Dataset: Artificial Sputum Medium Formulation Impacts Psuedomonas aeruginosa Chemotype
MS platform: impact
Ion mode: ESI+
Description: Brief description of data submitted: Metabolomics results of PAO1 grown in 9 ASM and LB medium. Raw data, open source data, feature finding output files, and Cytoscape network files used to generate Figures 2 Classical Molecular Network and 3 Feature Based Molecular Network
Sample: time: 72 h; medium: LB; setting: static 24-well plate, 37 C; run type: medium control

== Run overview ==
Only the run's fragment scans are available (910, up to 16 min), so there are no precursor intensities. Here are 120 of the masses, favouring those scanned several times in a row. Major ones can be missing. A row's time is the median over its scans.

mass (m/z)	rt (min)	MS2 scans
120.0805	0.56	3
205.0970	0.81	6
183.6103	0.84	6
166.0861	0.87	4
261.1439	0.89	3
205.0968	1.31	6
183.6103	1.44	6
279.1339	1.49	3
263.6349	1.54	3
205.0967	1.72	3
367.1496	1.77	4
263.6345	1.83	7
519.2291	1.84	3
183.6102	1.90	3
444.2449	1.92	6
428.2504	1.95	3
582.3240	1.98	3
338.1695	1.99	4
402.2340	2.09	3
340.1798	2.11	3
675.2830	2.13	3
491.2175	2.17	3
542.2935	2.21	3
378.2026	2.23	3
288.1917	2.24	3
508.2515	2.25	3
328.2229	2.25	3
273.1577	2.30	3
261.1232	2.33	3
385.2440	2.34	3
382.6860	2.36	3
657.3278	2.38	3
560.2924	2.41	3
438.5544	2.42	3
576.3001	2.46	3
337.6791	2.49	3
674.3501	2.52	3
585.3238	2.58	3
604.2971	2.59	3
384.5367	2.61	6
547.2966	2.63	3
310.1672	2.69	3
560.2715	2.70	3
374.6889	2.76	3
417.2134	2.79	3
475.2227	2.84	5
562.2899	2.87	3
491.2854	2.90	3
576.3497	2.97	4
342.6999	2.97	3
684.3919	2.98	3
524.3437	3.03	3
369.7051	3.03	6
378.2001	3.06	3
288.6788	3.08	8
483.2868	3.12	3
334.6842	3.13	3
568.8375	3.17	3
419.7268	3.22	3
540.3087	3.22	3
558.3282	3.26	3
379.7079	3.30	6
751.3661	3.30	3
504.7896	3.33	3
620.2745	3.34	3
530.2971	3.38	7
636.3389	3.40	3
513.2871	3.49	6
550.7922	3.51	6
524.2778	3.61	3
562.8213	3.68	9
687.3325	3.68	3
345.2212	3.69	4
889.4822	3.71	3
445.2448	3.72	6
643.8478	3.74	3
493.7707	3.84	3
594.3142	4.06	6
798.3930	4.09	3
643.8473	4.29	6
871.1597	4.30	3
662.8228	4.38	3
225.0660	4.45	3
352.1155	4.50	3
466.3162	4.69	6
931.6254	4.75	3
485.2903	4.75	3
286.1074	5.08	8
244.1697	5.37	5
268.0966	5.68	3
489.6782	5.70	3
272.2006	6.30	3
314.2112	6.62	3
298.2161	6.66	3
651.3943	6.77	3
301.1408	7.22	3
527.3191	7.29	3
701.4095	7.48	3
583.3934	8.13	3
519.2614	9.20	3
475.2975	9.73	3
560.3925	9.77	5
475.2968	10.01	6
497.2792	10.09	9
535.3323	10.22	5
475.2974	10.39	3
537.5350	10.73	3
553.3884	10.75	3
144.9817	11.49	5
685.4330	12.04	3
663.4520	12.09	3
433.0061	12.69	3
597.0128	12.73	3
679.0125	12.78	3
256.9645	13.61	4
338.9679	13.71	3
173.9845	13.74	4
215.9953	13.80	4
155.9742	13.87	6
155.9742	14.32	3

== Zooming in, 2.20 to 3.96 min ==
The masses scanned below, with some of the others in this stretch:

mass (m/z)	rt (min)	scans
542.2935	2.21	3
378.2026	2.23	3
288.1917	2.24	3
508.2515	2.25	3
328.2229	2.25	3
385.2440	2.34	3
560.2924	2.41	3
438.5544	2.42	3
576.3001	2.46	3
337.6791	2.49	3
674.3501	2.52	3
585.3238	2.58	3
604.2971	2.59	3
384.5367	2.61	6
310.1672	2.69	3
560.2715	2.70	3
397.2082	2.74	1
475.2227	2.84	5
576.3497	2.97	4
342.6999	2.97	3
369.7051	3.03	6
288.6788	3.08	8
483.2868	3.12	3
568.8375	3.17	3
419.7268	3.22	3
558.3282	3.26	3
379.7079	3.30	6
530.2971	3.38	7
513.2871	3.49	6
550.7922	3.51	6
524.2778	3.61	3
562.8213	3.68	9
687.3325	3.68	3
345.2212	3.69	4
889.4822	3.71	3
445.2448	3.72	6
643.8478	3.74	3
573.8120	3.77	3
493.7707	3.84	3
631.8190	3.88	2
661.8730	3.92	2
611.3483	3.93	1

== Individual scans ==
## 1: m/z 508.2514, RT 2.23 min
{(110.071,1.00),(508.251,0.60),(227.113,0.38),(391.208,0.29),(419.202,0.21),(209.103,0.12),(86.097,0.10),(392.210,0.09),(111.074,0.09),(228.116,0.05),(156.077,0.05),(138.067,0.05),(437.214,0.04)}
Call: Ion C22H34N7O7+, likely [M+H]+ of C22H33N7O7; structure open. Class: Polypeptides.
Annotated peaks: 508.251 C22H34N7O7+ (precursor); 437.214 C19H29N6O6+ (C3H5NO lost); 419.202 C19H27N6O5+ (C3H7NO2 lost); 391.208 C18H27N6O4+; 156.077 C6H10N3O2+; 138.067 C6H8N3O+; 110.071 C5H8N3+; 86.097 C5H12N+
Candidates for C22H33N7O7 [M+H]+, with the chance of each: CCC(C)C(NC(=O)CNC(=O)C1CCC(=O)N1)C(=O)NC(Cc1cnc[nH]1)C(=O)NC(C)C(=O)O (in silico) 21%; something else 79%

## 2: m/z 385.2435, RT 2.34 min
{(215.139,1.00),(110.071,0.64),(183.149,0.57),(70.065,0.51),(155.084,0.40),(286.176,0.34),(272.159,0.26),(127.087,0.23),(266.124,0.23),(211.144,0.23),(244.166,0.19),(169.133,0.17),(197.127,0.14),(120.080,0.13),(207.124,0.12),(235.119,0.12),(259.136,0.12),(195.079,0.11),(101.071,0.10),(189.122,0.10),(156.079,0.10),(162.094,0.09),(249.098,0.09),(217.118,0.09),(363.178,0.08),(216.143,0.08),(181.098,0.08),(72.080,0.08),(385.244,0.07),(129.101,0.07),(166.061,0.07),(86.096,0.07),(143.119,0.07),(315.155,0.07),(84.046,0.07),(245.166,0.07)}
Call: Ion C18H33N4O5+, likely [M+H]+ of C18H32N4O5; structure open.
Annotated peaks: 385.244 C18H33N4O5+ (precursor); 286.176 C13H24N3O4+ (C5H9NO lost); 272.159 C12H22N3O4+; 245.166 C15H21N2O+; 244.166 C11H22N3O3+; 217.118 C9H17N2O4+; 215.139 C10H19N2O3+; 211.144 C11H19N2O2+; 197.127 C10H17N2O2+; 189.122 C8H17N2O3+; 183.149 C10H19N2O+; 181.098 C9H13N2O2+; 169.133 C9H17N2O+; 166.061 C7H8N3O2+; 155.084 C12H11+; 127.087 C6H11N2O+; 120.080 C8H10N+; 110.071 C5H8N3+; 101.071 C4H9N2O+; 86.096 C5H12N+; 72.080 C4H10N+; 70.065 C4H8N+

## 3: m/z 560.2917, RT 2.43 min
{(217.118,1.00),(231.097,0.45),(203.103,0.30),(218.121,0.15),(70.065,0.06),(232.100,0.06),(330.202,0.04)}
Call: Ion C24H42N5O10+, likely [M+H]+ of C24H41N5O10; structure open. Class: Polypeptides.
Annotated peaks: 330.202 C15H28N3O5+; 231.097 C9H15N2O5+; 217.118 C9H17N2O4+; 203.103 C8H15N2O4+; 70.065 C4H8N+
Candidates for C24H41N5O10 [M+H]+, with the chance of each: CCC(C)C(NC(=O)C(CCC(=O)O)NC(=O)C(N)C(C)O)C(=O)N1CCCC1C(=O)NC(C(=O)O)C(C)O (in silico) 12%; CC(C)CC(NC(=O)C(CCC(=O)O)NC(=O)C(N)C(C)O)C(=O)N1CCCC1C(=O)NC(C(=O)O)C(C)O (in silico) 7%; something else 81%

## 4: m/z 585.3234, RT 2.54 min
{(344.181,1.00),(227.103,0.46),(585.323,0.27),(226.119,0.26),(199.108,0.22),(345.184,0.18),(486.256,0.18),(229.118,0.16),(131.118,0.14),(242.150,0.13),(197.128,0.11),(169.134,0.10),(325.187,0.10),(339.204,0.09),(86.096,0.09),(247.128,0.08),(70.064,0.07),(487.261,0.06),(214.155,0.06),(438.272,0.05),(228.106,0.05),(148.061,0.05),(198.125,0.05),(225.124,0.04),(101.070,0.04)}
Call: Ion C26H45N6O9+, likely [M+H]+ of C26H44N6O9; structure open.
Annotated peaks: 585.323 C26H45N6O9+ (precursor); 486.256 C21H36N5O8+ (C5H9NO lost); 344.181 C15H26N3O6+; 339.204 C16H27N4O4+; 242.150 C11H20N3O3+; 226.119 C10H16N3O3+; 225.124 C11H17N2O3+; 214.155 C10H20N3O2+; 199.108 C9H15N2O3+; 197.128 C10H17N2O2+; 169.134 C9H17N2O+; 131.118 C6H15N2O+; 101.070 C4H9N2O+; 86.096 C5H12N+; 70.064 C4H8N+

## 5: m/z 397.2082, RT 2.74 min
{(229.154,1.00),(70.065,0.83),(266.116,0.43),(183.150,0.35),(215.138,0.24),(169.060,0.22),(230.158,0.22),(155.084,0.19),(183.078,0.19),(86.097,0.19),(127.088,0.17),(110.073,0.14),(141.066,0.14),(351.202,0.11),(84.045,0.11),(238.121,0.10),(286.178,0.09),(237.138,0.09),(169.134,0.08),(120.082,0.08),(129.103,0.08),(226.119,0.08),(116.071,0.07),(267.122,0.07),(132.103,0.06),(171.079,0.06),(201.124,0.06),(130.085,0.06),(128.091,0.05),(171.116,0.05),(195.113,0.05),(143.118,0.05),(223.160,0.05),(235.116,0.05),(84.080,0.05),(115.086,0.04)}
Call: Ion C18H29N4O6+, likely [M+H]+ of C18H28N4O6; structure open.
Annotated peaks: 351.202 C17H27N4O4+ (CH2O2 lost); 238.121 C16H16NO+; 237.138 C16H17N2+; 229.154 C11H21N2O3+; 226.119 C10H16N3O3+; 215.138 C10H19N2O3+; 201.124 C9H17N2O3+; 195.113 C10H15N2O2+; 183.150 C10H19N2O+; 171.116 C13H15+; 169.134 C9H17N2O+; 169.060 C7H9N2O3+; 155.084 C12H11+; 143.118 C7H15N2O+; 141.066 C6H9N2O2+; 132.103 C6H14NO2+; 130.085 C6H12NO2+; 129.103 C6H13N2O+; 120.082 C8H10N+; 116.071 C5H10NO2+; 115.086 C5H11N2O+; 86.097 C5H12N+; 84.080 C5H10N+; 84.045 C4H6NO+; 70.065 C4H8N+
Candidates for C18H28N4O6 [M+H]+, with the chance of each: CCC(C)C(NC(=O)C1CCCN1C(=O)CNC(=O)C1CCC(=O)N1)C(=O)O (in silico) 12%; CC(C)CC(NC(=O)C1CCCN1C(=O)CNC(=O)C1CCC(=O)N1)C(=O)O (in silico) 6%; something else 82%

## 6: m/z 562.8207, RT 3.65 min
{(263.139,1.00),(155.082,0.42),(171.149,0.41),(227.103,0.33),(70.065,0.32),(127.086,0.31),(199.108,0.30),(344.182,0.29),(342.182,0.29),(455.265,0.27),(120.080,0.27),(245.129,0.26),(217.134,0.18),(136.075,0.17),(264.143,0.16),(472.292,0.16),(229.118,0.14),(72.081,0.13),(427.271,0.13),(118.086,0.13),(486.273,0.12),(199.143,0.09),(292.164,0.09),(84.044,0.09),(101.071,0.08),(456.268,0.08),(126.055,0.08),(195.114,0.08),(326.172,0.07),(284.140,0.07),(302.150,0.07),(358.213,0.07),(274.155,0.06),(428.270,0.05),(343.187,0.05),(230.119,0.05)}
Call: Small ions: 120.080 C8H10N+, 118.086 C5H12NO2+, 101.071 C4H9N2O+, 84.044 C4H6NO+, 72.081 C4H10N+, 70.065 C4H8N+. Commonly read as 120.080 (phenylalanine immonium), 70.065 (proline immonium), though other structures fit. No confident formula. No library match.

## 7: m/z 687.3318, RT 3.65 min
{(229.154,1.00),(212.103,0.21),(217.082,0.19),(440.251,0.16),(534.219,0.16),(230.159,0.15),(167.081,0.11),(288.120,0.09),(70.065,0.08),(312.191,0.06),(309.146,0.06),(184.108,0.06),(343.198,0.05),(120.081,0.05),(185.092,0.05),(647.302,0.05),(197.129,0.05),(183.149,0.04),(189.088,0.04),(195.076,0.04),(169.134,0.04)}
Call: Small ions: 120.081 C8H10N+, 70.065 C4H8N+. No confident formula. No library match.

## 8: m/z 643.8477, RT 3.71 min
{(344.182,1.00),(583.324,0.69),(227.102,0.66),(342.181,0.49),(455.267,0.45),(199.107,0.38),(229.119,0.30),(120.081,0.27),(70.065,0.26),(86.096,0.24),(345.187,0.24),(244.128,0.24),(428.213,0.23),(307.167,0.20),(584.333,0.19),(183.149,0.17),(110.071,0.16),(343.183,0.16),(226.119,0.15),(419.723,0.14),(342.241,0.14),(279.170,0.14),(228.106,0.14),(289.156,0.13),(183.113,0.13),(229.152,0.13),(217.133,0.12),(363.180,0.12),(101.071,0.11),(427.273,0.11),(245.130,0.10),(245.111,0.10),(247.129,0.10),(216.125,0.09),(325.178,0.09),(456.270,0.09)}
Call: Small ions: 120.081 C8H10N+, 101.071 C4H9N2O+, 86.096 C5H12N+, 70.065 C4H8N+. Commonly read as 120.081 (phenylalanine immonium), 86.096 (leucine or isoleucine immonium), 70.065 (proline immonium), though other structures fit. No confident formula. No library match.

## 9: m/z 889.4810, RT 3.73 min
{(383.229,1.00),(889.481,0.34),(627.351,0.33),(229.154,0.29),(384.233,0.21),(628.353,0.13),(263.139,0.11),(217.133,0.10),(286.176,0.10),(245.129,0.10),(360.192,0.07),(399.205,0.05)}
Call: [M+H]+ of C46H64N8O10; a weak lead is CCC(C)C(NC(=O)C1CCCN1C(=O)CNC(=O)C1CCCN1C(=O)C(Cc1ccccc1)NC(=O)C1CCCN1C(=O)C(Cc1ccc(O)cc1)NC(=O)C(N)C(C)C)C(=O)O or something close to it. Class: Carboxylic acids and derivatives.
Annotated peaks: 889.481 C46H65N8O10+ (precursor); 263.139 C14H19N2O3+; 245.129 C14H17N2O2+; 229.154 C11H21N2O3+; 217.133 C13H17N2O+
Candidates for C46H64N8O10 [M+H]+, with the chance of each: CCC(C)C(NC(=O)C1CCCN1C(=O)CNC(=O)C1CCCN1C(=O)C(Cc1ccccc1)NC(=O)C1CCCN1C(=O)C(Cc1ccc(O)cc1)NC(=O)C(N)C(C)C)C(=O)O 38%; something else 62%

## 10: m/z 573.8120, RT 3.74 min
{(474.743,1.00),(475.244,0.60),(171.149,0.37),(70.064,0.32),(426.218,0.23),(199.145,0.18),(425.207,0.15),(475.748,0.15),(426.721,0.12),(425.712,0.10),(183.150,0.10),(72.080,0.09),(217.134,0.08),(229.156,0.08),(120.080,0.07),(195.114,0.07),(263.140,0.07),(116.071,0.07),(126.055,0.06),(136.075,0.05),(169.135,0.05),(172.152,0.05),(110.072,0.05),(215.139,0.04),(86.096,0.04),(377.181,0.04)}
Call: Small ions: 126.055 C6H8NO2+, 120.080 C8H10N+, 116.071 C5H10NO2+, 72.080 C4H10N+, 70.064 C4H8N+. Commonly read as 70.064 (proline immonium), though other structures fit. No confident formula. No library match.

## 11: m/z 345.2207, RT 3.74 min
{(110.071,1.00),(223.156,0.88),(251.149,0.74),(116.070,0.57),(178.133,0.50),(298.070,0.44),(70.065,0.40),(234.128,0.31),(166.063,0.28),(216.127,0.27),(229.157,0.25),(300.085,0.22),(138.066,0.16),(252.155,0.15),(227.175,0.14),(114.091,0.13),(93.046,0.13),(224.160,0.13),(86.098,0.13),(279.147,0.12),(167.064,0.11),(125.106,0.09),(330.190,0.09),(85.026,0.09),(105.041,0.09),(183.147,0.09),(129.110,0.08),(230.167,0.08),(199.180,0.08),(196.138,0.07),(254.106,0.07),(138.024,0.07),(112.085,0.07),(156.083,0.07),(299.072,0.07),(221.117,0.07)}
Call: Small ions: 116.070 C5H10NO2+, 70.065 C4H8N+. Commonly read as 70.065 (proline immonium), though other structures fit. No confident formula. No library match.

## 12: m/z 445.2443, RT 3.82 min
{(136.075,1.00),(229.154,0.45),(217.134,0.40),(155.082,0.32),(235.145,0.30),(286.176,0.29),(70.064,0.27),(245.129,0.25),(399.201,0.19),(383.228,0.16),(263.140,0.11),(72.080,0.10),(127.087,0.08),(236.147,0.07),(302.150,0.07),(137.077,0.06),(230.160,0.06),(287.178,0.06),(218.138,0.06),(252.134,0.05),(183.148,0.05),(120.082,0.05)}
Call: Losses from the precursor: C2H6O to 399.201. Small ions: 127.087 C6H11N2O+, 72.080 C4H10N+, 70.064 C4H8N+. Commonly read as 70.064 (proline immonium), though other structures fit. Tentative formulas, best first: C23H33N4O5+, score 0.11. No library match.

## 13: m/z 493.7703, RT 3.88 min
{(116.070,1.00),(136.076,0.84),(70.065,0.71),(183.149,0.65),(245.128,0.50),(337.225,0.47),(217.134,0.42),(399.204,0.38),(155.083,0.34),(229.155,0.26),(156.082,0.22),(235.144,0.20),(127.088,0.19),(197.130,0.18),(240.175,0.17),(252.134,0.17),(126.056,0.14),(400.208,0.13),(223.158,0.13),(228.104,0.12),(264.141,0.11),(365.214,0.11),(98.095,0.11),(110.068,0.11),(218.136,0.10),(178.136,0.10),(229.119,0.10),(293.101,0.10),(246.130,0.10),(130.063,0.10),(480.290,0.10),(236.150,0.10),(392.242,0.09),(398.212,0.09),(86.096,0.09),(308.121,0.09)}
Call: Small ions: 126.056 C6H8NO2+, 116.070 C5H10NO2+, 98.095 C6H12N+, 86.096 C5H12N+, 70.065 C4H8N+. Commonly read as 70.065 (proline immonium), though other structures fit. No confident formula. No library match.

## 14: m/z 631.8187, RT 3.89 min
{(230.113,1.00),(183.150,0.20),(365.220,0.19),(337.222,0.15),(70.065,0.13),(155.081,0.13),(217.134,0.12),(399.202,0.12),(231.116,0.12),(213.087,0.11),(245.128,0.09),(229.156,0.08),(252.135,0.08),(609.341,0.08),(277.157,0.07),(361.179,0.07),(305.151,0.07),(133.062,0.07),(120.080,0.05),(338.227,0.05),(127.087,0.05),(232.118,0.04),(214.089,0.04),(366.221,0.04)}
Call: Small ions: 120.080 C8H10N+, 70.065 C4H8N+. No confident formula. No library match.

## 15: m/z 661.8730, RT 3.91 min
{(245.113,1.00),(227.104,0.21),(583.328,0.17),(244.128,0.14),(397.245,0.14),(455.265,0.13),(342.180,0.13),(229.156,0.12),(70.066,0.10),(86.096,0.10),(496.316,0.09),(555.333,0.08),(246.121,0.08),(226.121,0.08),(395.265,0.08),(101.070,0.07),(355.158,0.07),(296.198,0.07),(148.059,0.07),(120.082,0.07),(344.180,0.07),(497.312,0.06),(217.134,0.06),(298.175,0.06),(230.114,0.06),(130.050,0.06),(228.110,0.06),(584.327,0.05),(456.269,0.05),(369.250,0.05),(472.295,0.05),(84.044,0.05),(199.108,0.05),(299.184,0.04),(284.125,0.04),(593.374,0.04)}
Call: Small ions: 101.070 C4H9N2O+, 86.096 C5H12N+, 70.066 C4H8N+. No confident formula. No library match.

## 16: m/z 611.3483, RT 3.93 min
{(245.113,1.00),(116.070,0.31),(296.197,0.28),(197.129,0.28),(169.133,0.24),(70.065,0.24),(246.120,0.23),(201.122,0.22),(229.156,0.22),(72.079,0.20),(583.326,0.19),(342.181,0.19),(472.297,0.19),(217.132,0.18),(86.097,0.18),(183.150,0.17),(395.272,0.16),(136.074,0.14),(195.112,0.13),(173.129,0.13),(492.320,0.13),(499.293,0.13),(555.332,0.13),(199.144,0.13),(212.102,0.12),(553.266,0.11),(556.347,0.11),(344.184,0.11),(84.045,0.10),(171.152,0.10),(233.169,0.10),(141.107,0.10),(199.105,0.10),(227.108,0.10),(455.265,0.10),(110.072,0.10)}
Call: Small ions: 116.070 C5H10NO2+, 86.097 C5H12N+, 84.045 C4H6NO+, 72.079 C4H10N+, 70.065 C4H8N+. Commonly read as 86.097 (leucine or isoleucine immonium), 70.065 (proline immonium), though other structures fit. No confident formula. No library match.

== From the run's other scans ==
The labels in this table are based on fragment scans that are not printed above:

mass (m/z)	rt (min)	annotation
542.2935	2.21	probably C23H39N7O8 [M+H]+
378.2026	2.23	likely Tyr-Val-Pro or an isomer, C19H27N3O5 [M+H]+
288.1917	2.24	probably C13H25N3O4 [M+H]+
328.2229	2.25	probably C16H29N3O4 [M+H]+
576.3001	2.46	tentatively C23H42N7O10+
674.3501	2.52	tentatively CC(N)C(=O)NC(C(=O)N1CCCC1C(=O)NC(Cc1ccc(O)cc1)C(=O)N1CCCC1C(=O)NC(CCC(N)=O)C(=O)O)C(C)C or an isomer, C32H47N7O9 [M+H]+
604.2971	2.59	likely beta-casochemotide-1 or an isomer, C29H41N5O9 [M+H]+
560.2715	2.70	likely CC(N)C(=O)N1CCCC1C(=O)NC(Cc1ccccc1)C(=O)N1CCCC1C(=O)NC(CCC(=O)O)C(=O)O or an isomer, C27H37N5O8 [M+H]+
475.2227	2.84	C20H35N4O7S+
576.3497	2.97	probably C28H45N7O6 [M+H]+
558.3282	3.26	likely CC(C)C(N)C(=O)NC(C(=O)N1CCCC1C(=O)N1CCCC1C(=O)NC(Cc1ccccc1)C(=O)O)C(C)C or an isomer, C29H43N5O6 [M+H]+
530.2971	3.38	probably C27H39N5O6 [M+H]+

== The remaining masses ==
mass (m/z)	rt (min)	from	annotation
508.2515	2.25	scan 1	probably C22H33N7O7 [M+H]+
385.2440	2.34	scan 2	probably C18H32N4O5 [M+H]+
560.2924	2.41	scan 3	probably C24H41N5O10 [M+H]+
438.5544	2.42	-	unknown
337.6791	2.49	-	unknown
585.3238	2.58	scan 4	probably C26H44N6O9 [M+H]+
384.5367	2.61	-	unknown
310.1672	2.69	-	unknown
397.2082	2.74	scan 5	probably C18H28N4O6 [M+H]+
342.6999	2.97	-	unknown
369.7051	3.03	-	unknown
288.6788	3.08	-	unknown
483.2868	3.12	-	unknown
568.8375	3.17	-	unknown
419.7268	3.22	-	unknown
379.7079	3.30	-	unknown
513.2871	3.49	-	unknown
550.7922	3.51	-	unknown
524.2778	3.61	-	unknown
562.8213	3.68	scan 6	unknown
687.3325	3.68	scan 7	unknown
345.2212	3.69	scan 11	unknown
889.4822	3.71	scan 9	tentatively CCC(C)C(NC(=O)C1CCCN1C(=O)CNC(=O)C1CCCN1C(=O)C(Cc1ccccc1)NC(=O)C1CCCN1C(=O)C(Cc1ccc(O)cc1)NC(=O)C(N)C(C)C)C(=O)O or an isomer, C46H64N8O10 [M+H]+
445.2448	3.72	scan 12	unknown
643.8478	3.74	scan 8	unknown
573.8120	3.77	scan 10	unknown
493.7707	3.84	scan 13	unknown
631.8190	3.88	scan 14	unknown
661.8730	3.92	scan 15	unknown
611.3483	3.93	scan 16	unknown